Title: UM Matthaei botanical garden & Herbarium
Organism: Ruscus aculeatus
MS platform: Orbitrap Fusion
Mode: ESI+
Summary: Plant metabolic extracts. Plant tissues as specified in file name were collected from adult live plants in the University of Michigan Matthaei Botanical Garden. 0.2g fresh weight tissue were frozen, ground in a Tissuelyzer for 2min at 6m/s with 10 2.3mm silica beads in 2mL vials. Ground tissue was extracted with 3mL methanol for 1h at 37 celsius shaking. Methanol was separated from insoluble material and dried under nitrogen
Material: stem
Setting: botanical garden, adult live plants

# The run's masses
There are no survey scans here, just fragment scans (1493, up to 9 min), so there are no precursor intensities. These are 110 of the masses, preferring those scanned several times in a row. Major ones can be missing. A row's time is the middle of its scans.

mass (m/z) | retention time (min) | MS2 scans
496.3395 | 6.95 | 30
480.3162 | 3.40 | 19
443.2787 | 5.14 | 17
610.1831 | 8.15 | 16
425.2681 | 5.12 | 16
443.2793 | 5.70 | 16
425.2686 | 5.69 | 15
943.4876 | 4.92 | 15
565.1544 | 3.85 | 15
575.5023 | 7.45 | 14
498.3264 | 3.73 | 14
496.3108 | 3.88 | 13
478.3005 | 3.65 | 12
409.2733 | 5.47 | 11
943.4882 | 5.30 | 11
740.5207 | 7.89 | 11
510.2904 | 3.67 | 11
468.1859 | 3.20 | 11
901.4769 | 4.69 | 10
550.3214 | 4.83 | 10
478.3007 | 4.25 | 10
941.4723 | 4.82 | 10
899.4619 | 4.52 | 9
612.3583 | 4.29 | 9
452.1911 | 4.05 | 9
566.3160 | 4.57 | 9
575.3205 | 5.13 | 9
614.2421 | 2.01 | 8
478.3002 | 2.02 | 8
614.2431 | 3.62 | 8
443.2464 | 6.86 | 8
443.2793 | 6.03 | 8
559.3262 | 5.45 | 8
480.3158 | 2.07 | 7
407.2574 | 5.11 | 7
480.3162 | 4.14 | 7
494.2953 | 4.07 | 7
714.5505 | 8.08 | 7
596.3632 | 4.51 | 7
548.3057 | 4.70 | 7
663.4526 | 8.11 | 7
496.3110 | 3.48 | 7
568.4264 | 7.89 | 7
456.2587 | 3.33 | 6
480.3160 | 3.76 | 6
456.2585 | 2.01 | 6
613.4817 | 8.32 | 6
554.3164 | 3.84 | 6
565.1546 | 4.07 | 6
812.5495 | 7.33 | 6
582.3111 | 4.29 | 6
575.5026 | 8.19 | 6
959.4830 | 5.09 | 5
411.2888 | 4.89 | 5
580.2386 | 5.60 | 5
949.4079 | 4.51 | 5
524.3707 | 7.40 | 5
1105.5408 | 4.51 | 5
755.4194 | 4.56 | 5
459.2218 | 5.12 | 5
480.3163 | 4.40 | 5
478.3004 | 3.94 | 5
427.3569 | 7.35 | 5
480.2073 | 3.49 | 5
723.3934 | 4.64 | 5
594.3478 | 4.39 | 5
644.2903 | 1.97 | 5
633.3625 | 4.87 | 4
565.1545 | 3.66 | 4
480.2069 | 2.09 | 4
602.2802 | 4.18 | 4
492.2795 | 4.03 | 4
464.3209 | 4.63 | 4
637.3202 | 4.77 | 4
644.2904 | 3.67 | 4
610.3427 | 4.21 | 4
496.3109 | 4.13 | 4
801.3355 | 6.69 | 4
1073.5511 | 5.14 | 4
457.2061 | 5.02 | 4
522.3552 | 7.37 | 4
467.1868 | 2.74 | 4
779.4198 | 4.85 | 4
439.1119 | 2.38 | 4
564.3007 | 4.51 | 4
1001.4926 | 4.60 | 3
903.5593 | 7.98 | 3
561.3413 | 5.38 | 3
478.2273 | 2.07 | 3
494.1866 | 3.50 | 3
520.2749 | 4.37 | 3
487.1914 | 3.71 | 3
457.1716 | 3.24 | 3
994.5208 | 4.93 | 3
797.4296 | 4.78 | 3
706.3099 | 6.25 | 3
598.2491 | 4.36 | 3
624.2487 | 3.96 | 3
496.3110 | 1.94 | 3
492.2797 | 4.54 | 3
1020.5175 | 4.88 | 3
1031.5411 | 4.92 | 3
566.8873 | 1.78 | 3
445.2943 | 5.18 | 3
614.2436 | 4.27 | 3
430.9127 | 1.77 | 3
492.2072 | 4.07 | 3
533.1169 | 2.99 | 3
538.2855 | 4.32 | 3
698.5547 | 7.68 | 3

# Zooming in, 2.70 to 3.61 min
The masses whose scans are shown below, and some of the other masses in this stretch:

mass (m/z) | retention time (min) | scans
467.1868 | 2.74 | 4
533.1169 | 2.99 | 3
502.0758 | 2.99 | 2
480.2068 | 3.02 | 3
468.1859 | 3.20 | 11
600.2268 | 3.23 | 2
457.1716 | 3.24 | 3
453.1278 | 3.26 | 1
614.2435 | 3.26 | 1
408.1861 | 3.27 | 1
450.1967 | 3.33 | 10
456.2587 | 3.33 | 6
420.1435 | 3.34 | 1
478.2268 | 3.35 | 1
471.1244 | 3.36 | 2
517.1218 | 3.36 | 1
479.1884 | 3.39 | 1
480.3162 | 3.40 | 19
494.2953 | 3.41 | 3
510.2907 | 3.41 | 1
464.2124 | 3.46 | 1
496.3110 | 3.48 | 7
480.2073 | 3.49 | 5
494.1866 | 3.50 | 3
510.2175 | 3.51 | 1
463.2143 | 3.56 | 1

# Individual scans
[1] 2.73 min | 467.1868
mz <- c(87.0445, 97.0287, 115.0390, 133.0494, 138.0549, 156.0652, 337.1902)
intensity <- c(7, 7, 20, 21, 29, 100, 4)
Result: Candidate ion formulas, none certain: C18H31N2O12+ 0.80. If right, neutral C18H30N2O12, [M+H]+. If C18H31N2O12+: peaks explained: 156.0652 C7H10NO3+, 138.0549 C7H8NO2+, 133.0494 C5H9O4+, 115.0390 C5H7O3+, 97.0287 C5H5O2+, 87.0445 C4H7O2+.

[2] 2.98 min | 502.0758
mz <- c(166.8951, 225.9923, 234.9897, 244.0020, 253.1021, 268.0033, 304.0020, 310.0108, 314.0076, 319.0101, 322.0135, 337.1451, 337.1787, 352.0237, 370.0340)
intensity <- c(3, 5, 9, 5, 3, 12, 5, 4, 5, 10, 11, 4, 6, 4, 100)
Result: Neutral losses: C5H8O4 to 370.0340, C6H12O6 to 322.0135. Candidate ion formulas, none certain: C18H20N3O12S+ 0.10.

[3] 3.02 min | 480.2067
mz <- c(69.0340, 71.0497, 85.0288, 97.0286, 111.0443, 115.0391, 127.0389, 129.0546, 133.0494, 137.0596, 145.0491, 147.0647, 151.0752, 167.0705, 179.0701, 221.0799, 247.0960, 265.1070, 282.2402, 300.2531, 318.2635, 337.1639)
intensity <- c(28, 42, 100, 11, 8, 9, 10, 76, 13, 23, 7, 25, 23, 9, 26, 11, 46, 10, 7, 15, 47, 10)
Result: C20H34NO12+; most likely C20H30O12 as [M+NH4]+. No structure assigned. Likely class: Organooxygen compounds.
Structure candidates for C20H30O12 [M+NH4]+, most likely first:
  Forsythoside E, CC1OC(OCC2OC(OCCc3ccc(O)c(O)c3)C(O)C(O)C2O)C(O)C(O)C1O (0.20)
  CC1OC(OC2C(OCCc3ccc(O)c(O)c3)OC(CO)C(O)C2O)C(O)C(O)C1O (0.11)
  Verbasoside, CC1OC(OC2C(O)C(CO)OC(OCCc3ccc(O)c(O)c3)C2O)C(O)C(O)C1O (0.11)
  other (0.58)
Fragment ions:
  m/z 69.0340 C4H5O+
  m/z 71.0497 C4H7O+
  m/z 85.0288 C4H5O2+
  m/z 97.0286 C5H5O2+
  m/z 111.0443 C6H7O2+
  m/z 115.0391 C5H7O3+
  m/z 129.0546 C6H9O3+
  m/z 133.0494 C5H9O4+
  m/z 137.0596 C8H9O2+
  m/z 145.0491 C6H9O4+
  m/z 147.0647 C6H11O4+
  m/z 151.0752 C9H11O2+
  m/z 167.0705 C9H11O3+
  m/z 179.0701 C10H11O3+
  m/z 221.0799 C12H13O4+
  m/z 247.0960 C14H15O4+
  m/z 337.1639 C18H25O6+

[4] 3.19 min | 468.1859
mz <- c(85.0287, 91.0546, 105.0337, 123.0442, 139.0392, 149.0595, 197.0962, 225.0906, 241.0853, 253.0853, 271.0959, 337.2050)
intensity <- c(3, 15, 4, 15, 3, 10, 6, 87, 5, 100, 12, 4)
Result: C22H30NO10+; most likely C22H26O10 as [M+NH4]+. No structure assigned.
Fragment ions:
  m/z 91.0546 C7H7+
  m/z 123.0442 C7H7O2+
  m/z 149.0595 C9H9O2+
  m/z 197.0962 C14H13O+
  m/z 225.0906 C15H13O2+
  m/z 241.0853 C15H13O3+
  m/z 253.0853 C16H13O3+
  m/z 271.0959 C16H15O4+

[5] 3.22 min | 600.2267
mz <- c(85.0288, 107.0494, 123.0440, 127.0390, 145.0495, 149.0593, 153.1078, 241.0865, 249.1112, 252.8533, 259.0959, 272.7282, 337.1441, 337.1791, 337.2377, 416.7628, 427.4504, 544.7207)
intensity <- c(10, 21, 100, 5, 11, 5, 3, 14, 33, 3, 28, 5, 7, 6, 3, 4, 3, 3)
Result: C27H38NO14+; most likely C27H34O14 as [M+NH4]+. No structure assigned.
Fragment ions:
  m/z 85.0288 C4H5O2+
  m/z 107.0494 C7H7O+
  m/z 123.0440 C7H7O2+
  m/z 145.0495 C6H9O4+
  m/z 149.0593 C9H9O2+
  m/z 241.0865 C15H13O3+
  m/z 249.1112 C14H17O4+
  m/z 259.0959 C15H15O4+
  m/z 337.1791 C22H25O3+

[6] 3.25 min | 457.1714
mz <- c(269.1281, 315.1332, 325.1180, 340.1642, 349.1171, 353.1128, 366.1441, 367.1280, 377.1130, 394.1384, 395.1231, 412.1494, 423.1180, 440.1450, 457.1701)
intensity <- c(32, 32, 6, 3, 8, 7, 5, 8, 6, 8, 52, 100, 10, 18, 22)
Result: [M+H]+ of C22H24N4O7; a weak lead is NC(=O)CC1NC(=O)C(N)Cc2ccc(O)c(c2)Oc2ccc(cc2)CC(C(=O)O)NC1=O or something close to it. Likely class: Carboxylic acids and derivatives.
Structure candidates for C22H24N4O7 [M+H]+, most likely first:
  NC(=O)CC1NC(=O)C(N)Cc2ccc(O)c(c2)Oc2ccc(cc2)CC(C(=O)O)NC1=O (0.24)
  NC(=O)CC1NC(=O)C(N)Cc2ccc(O)c(c2)Oc2cccc(c2)CC(C(=O)O)NC1=O (0.24)
  other (0.52)
Fragment ions:
  m/z 269.1281 C16H17N2O2+
  m/z 315.1332 C17H19N2O4+
  m/z 325.1180 C18H17N2O4+
  m/z 349.1171 C20H17N2O4+
  m/z 353.1128 C19H17N2O5+
  m/z 366.1441 C20H20N3O4+ loss of C2H5NO3
  m/z 367.1280 C20H19N2O5+ loss of C2H6N2O2
  m/z 377.1130 C21H17N2O5+
  m/z 394.1384 C21H20N3O5+ loss of CH5NO2
  m/z 395.1231 C21H19N2O6+ loss of CH6N2O
  m/z 412.1494 C21H22N3O6+ loss of CH3NO
  m/z 440.1450 C22H22N3O7+ loss of NH3
  m/z 457.1701 C22H25N4O7+ (precursor)

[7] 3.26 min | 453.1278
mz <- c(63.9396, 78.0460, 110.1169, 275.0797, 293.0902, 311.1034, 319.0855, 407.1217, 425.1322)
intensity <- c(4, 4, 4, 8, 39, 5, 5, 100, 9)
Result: Neutral losses: CH2O2 to 407.1217. Candidate ion formulas, none certain: C19H27NaO9P+ 0.78. If right, neutral C19H27O9P, [M+Na]+. If C19H27NaO9P+: peaks explained: 425.1322 C18H27NaO8P+, 407.1217 C18H25NaO7P+, 311.1034 C15H20O5P+, 293.0902 C13H19NaO4P+, 275.0797 C13H17NaO3P+.

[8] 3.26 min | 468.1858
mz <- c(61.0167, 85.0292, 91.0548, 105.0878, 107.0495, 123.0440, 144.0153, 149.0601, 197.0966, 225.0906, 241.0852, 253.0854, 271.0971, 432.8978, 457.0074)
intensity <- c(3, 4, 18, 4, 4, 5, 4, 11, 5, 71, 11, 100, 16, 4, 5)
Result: C22H30NO10+; most likely C22H26O10 as [M+NH4]+. No structure assigned.
Fragment ions:
  m/z 91.0548 C7H7+
  m/z 107.0495 C7H7O+
  m/z 123.0440 C7H7O2+
  m/z 149.0601 C9H9O2+
  m/z 197.0966 C14H13O+
  m/z 225.0906 C15H13O2+
  m/z 241.0852 C15H13O3+
  m/z 253.0854 C16H13O3+
  m/z 271.0971 C16H15O4+

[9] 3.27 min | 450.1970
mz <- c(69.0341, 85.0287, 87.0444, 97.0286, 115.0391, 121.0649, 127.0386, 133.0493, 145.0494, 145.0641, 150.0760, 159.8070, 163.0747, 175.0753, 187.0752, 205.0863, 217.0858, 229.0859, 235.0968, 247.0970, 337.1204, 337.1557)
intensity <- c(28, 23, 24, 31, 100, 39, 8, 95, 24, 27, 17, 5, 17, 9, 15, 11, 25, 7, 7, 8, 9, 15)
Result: osmanthuside H, OCC1(O)COC(OCC2OC(OCCc3ccc(O)cc3)C(O)C(O)C2O)C1O or a close isomer (C19H28O11, [M+NH4]+). Likely class: Phenols.
Fragment ions:
  m/z 69.0341 C4H5O+
  m/z 85.0287 C4H5O2+
  m/z 87.0444 C4H7O2+
  m/z 97.0286 C5H5O2+
  m/z 115.0391 C5H7O3+
  m/z 121.0649 C8H9O+
  m/z 133.0493 C5H9O4+
  m/z 145.0494 C6H9O4+
  m/z 145.0641 C10H9O+
  m/z 150.0760 C5H12NO4+
  m/z 163.0747 C10H11O2+
  m/z 175.0753 C11H11O2+
  m/z 187.0752 C12H11O2+
  m/z 205.0863 C12H13O3+
  m/z 217.0858 C13H13O3+
  m/z 229.0859 C14H13O3+
  m/z 235.0968 C13H15O4+
  m/z 247.0970 C14H15O4+

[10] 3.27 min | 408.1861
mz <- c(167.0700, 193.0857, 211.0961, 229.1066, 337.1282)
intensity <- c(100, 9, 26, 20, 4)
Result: [M+NH4]+ of C17H26O10; a weak lead is COc1cc(CC(O)CO)cc(OC)c1OC1OC(CO)C(O)C(O)C1O or something close to it.
Structure candidates for C17H26O10 [M+NH4]+, most likely first:
  COc1cc(CC(O)CO)cc(OC)c1OC1OC(CO)C(O)C(O)C1O (0.44)
  Todatriol glucoside, COc1cc(CC(O)COC2OC(CO)C(O)C(O)C2O)cc(O)c1OC (0.10)
  COc1cc(CC(O)COC2OC(CO)C(O)C(O)C2O)cc(OC)c1O (0.06)
  other (0.40)
Fragment ions:
  m/z 167.0700 C9H11O3+
  m/z 193.0857 C11H13O3+
  m/z 211.0961 C11H15O4+
  m/z 229.1066 C11H17O5+

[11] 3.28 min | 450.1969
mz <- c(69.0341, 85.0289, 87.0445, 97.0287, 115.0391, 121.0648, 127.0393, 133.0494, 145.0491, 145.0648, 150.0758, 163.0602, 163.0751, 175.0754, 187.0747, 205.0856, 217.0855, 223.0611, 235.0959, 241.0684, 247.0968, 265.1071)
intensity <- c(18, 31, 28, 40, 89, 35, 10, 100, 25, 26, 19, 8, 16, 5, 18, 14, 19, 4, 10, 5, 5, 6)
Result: osmanthuside H, OCC1(O)COC(OCC2OC(OCCc3ccc(O)cc3)C(O)C(O)C2O)C1O or a close isomer (C19H28O11, [M+NH4]+). Likely class: Phenols.
Fragment ions:
  m/z 69.0341 C4H5O+
  m/z 85.0289 C4H5O2+
  m/z 87.0445 C4H7O2+
  m/z 97.0287 C5H5O2+
  m/z 115.0391 C5H7O3+
  m/z 121.0648 C8H9O+
  m/z 133.0494 C5H9O4+
  m/z 145.0491 C6H9O4+
  m/z 145.0648 C10H9O+
  m/z 150.0758 C5H12NO4+
  m/z 163.0602 C6H11O5+
  m/z 163.0751 C10H11O2+
  m/z 175.0754 C11H11O2+
  m/z 187.0747 C12H11O2+
  m/z 205.0856 C12H13O3+
  m/z 217.0855 C13H13O3+
  m/z 235.0959 C13H15O4+
  m/z 247.0968 C14H15O4+

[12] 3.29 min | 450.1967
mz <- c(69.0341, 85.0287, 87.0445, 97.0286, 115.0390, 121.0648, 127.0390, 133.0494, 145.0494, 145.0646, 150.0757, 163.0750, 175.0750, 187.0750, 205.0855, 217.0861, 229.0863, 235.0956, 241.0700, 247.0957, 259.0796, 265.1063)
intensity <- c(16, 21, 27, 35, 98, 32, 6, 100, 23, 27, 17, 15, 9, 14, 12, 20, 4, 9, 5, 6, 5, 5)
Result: osmanthuside H, OCC1(O)COC(OCC2OC(OCCc3ccc(O)cc3)C(O)C(O)C2O)C1O or a close isomer (C19H28O11, [M+NH4]+). Likely class: Phenols.
Fragment ions:
  m/z 69.0341 C4H5O+
  m/z 85.0287 C4H5O2+
  m/z 87.0445 C4H7O2+
  m/z 97.0286 C5H5O2+
  m/z 115.0390 C5H7O3+
  m/z 121.0648 C8H9O+
  m/z 133.0494 C5H9O4+
  m/z 145.0494 C6H9O4+
  m/z 145.0646 C10H9O+
  m/z 150.0757 C5H12NO4+
  m/z 163.0750 C10H11O2+
  m/z 175.0750 C11H11O2+
  m/z 187.0750 C12H11O2+
  m/z 205.0855 C12H13O3+
  m/z 217.0861 C13H13O3+
  m/z 229.0863 C14H13O3+
  m/z 235.0956 C13H15O4+
  m/z 241.0700 C11H13O6+
  m/z 247.0957 C14H15O4+

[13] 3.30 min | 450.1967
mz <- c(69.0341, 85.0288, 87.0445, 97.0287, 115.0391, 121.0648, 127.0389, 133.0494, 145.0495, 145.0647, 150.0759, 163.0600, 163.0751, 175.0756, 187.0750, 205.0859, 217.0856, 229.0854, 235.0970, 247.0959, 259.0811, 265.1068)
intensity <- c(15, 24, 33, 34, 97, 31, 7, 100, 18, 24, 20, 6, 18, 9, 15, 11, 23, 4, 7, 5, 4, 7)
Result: The ion is C19H32NO11+. Likely class: Phenols.
Fragment ions:
  m/z 69.0341 C4H5O+
  m/z 85.0288 C4H5O2+
  m/z 87.0445 C4H7O2+
  m/z 97.0287 C5H5O2+
  m/z 115.0391 C5H7O3+
  m/z 121.0648 C8H9O+
  m/z 133.0494 C5H9O4+
  m/z 145.0495 C6H9O4+
  m/z 145.0647 C10H9O+
  m/z 150.0759 C5H12NO4+
  m/z 163.0600 C6H11O5+
  m/z 163.0751 C10H11O2+
  m/z 175.0756 C11H11O2+
  m/z 187.0750 C12H11O2+
  m/z 205.0859 C12H13O3+
  m/z 217.0856 C13H13O3+
  m/z 235.0970 C13H15O4+
  m/z 247.0959 C14H15O4+

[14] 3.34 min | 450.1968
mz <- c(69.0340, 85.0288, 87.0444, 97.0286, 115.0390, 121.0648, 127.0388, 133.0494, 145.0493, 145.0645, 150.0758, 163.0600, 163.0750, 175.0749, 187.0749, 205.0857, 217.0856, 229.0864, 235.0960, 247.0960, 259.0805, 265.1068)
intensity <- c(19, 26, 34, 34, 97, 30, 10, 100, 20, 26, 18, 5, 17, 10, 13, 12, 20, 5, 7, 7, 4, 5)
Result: osmanthuside H, OCC1(O)COC(OCC2OC(OCCc3ccc(O)cc3)C(O)C(O)C2O)C1O or a close isomer (C19H28O11, [M+NH4]+). Likely class: Phenols.
Fragment ions:
  m/z 69.0340 C4H5O+
  m/z 85.0288 C4H5O2+
  m/z 87.0444 C4H7O2+
  m/z 97.0286 C5H5O2+
  m/z 115.0390 C5H7O3+
  m/z 121.0648 C8H9O+
  m/z 133.0494 C5H9O4+
  m/z 145.0493 C6H9O4+
  m/z 145.0645 C10H9O+
  m/z 150.0758 C5H12NO4+
  m/z 163.0600 C6H11O5+
  m/z 163.0750 C10H11O2+
  m/z 175.0749 C11H11O2+
  m/z 187.0749 C12H11O2+
  m/z 205.0857 C12H13O3+
  m/z 217.0856 C13H13O3+
  m/z 229.0864 C14H13O3+
  m/z 235.0960 C13H15O4+
  m/z 247.0960 C14H15O4+

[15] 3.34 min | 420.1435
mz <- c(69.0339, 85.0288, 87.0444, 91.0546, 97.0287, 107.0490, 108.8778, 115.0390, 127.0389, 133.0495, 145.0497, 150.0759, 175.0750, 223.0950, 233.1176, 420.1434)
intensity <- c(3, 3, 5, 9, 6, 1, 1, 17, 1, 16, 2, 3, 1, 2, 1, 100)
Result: Candidate ion formulas, none certain: C24H22NO6+ 0.87; C16H26N3O8S+ 0.11. If C24H22NO6+: fragments: 233.1176 C14H17O3+, 175.0750 C11H11O2+, 150.0759 C5H12NO4+, 145.0497 C6H9O4+, 133.0495 C5H9O4+, 115.0390 C5H7O3+, 107.0490 C7H7O+, 97.0287 C5H5O2+, 91.0546 C7H7+, 87.0444 C4H7O2+, 85.0288 C4H5O2+, 69.0339 C4H5O+.

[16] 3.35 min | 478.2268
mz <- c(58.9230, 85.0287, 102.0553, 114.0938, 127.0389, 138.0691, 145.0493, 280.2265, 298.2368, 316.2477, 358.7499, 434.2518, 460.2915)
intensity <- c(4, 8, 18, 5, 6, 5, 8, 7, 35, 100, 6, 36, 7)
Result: By mass alone: 102.0553 C4H8NO2+, 85.0287 C4H5O2+.

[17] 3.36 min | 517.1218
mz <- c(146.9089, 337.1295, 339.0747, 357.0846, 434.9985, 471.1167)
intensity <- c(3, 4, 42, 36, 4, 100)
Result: Neutral losses: CH2O2 to 471.1167. Candidate ion formulas, none certain: C25H22N2NaO9+ 0.11.

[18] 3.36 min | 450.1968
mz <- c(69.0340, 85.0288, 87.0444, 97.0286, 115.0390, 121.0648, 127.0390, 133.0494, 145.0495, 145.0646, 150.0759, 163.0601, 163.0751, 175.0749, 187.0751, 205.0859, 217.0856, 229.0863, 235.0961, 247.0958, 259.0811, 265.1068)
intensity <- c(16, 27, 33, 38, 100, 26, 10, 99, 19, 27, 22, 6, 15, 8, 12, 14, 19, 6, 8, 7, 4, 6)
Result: The ion is C19H32NO11+. Likely class: Phenols.
Fragment ions:
  m/z 69.0340 C4H5O+
  m/z 85.0288 C4H5O2+
  m/z 87.0444 C4H7O2+
  m/z 97.0286 C5H5O2+
  m/z 115.0390 C5H7O3+
  m/z 121.0648 C8H9O+
  m/z 133.0494 C5H9O4+
  m/z 145.0495 C6H9O4+
  m/z 145.0646 C10H9O+
  m/z 150.0759 C5H12NO4+
  m/z 163.0601 C6H11O5+
  m/z 163.0751 C10H11O2+
  m/z 175.0749 C11H11O2+
  m/z 187.0751 C12H11O2+
  m/z 205.0859 C12H13O3+
  m/z 217.0856 C13H13O3+
  m/z 229.0863 C14H13O3+
  m/z 235.0961 C13H15O4+
  m/z 247.0958 C14H15O4+
  m/z 259.0811 C11H15O7+

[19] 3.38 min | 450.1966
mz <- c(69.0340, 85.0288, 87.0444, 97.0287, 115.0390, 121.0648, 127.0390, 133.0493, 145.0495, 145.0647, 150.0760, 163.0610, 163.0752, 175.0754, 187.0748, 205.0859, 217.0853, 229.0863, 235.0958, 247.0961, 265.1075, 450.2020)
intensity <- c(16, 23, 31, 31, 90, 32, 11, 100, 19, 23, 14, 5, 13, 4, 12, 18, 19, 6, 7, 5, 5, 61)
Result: Putatively Darendoside A (C19H28O11, [M+NH4]+): OC1C(CO)OC(OCCc2ccc(O)cc2)C(OC2OCC(O)(CO)C2O)C1O Alternative with the same formula: osmanthuside H (OCC1(O)COC(OCC2OC(OCCc3ccc(O)cc3)C(O)C(O)C2O)C1O). Belongs to Organic oxygen compounds / Organooxygen compounds.
Fragment ions:
  m/z 69.0340 C4H5O+
  m/z 85.0288 C4H5O2+
  m/z 87.0444 C4H7O2+
  m/z 97.0287 C5H5O2+
  m/z 115.0390 C5H7O3+
  m/z 121.0648 C8H9O+
  m/z 133.0493 C5H9O4+
  m/z 145.0495 C6H9O4+
  m/z 145.0647 C10H9O+
  m/z 150.0760 C5H12NO4+
  m/z 163.0752 C10H11O2+
  m/z 175.0754 C11H11O2+
  m/z 187.0748 C12H11O2+
  m/z 205.0859 C12H13O3+
  m/z 217.0853 C13H13O3+
  m/z 229.0863 C14H13O3+
  m/z 235.0958 C13H15O4+
  m/z 247.0961 C14H15O4+
  m/z 450.2020 C19H32NO11+ (precursor)

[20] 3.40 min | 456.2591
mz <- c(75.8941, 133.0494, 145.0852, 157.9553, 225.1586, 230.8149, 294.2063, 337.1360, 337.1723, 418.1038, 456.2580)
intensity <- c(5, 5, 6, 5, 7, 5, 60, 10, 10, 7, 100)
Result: Tentative composition C23H38NO8+.
Fragment ions:
  m/z 133.0494 C5H9O4+
  m/z 145.0852 C7H13O3+
  m/z 294.2063 C17H28NO3+
  m/z 456.2580 C23H38NO8+ (precursor)

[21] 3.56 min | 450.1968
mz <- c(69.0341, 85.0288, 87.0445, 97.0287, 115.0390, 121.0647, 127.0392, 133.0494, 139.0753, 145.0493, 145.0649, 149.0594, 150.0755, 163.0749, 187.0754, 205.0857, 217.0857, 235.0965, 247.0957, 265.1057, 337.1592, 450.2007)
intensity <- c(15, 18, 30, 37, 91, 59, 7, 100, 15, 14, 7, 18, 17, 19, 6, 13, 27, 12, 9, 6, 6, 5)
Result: Level 2: osmanthuside H | C19H28O11 | [M+NH4]+ | OCC1(O)COC(OCC2OC(OCCc3ccc(O)cc3)C(O)C(O)C2O)C1O The isomer Darendoside A (OCC1OC(OCCc2ccc(O)cc2)C(OC2OCC(O)(CO)C2O)C(O)C1O) fits about as well. (Organooxygen compounds).
Fragment ions:
  m/z 69.0341 C4H5O+
  m/z 85.0288 C4H5O2+
  m/z 87.0445 C4H7O2+
  m/z 97.0287 C5H5O2+
  m/z 115.0390 C5H7O3+
  m/z 121.0647 C8H9O+
  m/z 133.0494 C5H9O4+
  m/z 145.0493 C6H9O4+
  m/z 145.0649 C10H9O+
  m/z 150.0755 C5H12NO4+
  m/z 163.0749 C10H11O2+
  m/z 187.0754 C12H11O2+
  m/z 205.0857 C12H13O3+
  m/z 217.0857 C13H13O3+
  m/z 235.0965 C13H15O4+
  m/z 247.0957 C14H15O4+
  m/z 450.2007 C19H32NO11+ (precursor)

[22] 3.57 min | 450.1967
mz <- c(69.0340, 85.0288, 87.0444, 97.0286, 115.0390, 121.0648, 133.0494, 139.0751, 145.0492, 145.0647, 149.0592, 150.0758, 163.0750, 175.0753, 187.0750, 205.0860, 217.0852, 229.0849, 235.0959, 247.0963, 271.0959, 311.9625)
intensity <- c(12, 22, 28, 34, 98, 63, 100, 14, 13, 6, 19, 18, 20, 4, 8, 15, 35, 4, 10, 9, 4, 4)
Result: osmanthuside H, OCC1(O)COC(OCC2OC(OCCc3ccc(O)cc3)C(O)C(O)C2O)C1O or a close isomer (C19H28O11, [M+NH4]+). Likely class: Phenols.
Fragment ions:
  m/z 69.0340 C4H5O+
  m/z 85.0288 C4H5O2+
  m/z 87.0444 C4H7O2+
  m/z 97.0286 C5H5O2+
  m/z 115.0390 C5H7O3+
  m/z 121.0648 C8H9O+
  m/z 133.0494 C5H9O4+
  m/z 139.0751 C8H11O2+
  m/z 145.0492 C6H9O4+
  m/z 145.0647 C10H9O+
  m/z 149.0592 C9H9O2+
  m/z 150.0758 C5H12NO4+
  m/z 163.0750 C10H11O2+
  m/z 175.0753 C11H11O2+
  m/z 187.0750 C12H11O2+
  m/z 205.0860 C12H13O3+
  m/z 217.0852 C13H13O3+
  m/z 229.0849 C14H13O3+
  m/z 235.0959 C13H15O4+
  m/z 247.0963 C14H15O4+

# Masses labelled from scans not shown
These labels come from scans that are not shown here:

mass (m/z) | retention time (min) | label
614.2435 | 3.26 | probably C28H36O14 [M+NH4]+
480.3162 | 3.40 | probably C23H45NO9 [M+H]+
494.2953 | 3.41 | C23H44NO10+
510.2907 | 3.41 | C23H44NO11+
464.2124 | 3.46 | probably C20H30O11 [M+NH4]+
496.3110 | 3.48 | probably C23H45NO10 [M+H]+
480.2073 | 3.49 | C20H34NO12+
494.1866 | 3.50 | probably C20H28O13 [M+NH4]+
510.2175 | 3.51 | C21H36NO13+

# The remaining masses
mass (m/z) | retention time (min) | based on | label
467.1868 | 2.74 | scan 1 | unlabelled
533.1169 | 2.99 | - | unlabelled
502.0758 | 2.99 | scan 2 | unlabelled
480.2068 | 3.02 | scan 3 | probably C20H30O12 [M+NH4]+
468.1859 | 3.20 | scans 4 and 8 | probably C22H26O10 [M+NH4]+
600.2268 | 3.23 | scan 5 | probably C27H34O14 [M+NH4]+
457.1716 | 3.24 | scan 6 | tentatively NC(=O)CC1NC(=O)C(N)Cc2ccc(O)c(c2)Oc2ccc(cc2)CC(C(=O)O)NC1=O or an isomer, C22H24N4O7 [M+H]+
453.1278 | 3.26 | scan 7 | unlabelled
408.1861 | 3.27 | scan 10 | tentatively COc1cc(CC(O)CO)cc(OC)c1OC1OC(CO)C(O)C(O)C1O or an isomer, C17H26O10 [M+NH4]+
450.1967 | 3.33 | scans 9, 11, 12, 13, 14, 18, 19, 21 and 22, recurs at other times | osmanthuside H or an isomer, C19H28O11 [M+NH4]+ (perhaps background, or a peak's tail)
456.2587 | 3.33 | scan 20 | tentatively C23H38NO8+
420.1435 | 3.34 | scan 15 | unlabelled
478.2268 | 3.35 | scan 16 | unlabelled
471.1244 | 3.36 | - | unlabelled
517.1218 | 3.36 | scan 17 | unlabelled
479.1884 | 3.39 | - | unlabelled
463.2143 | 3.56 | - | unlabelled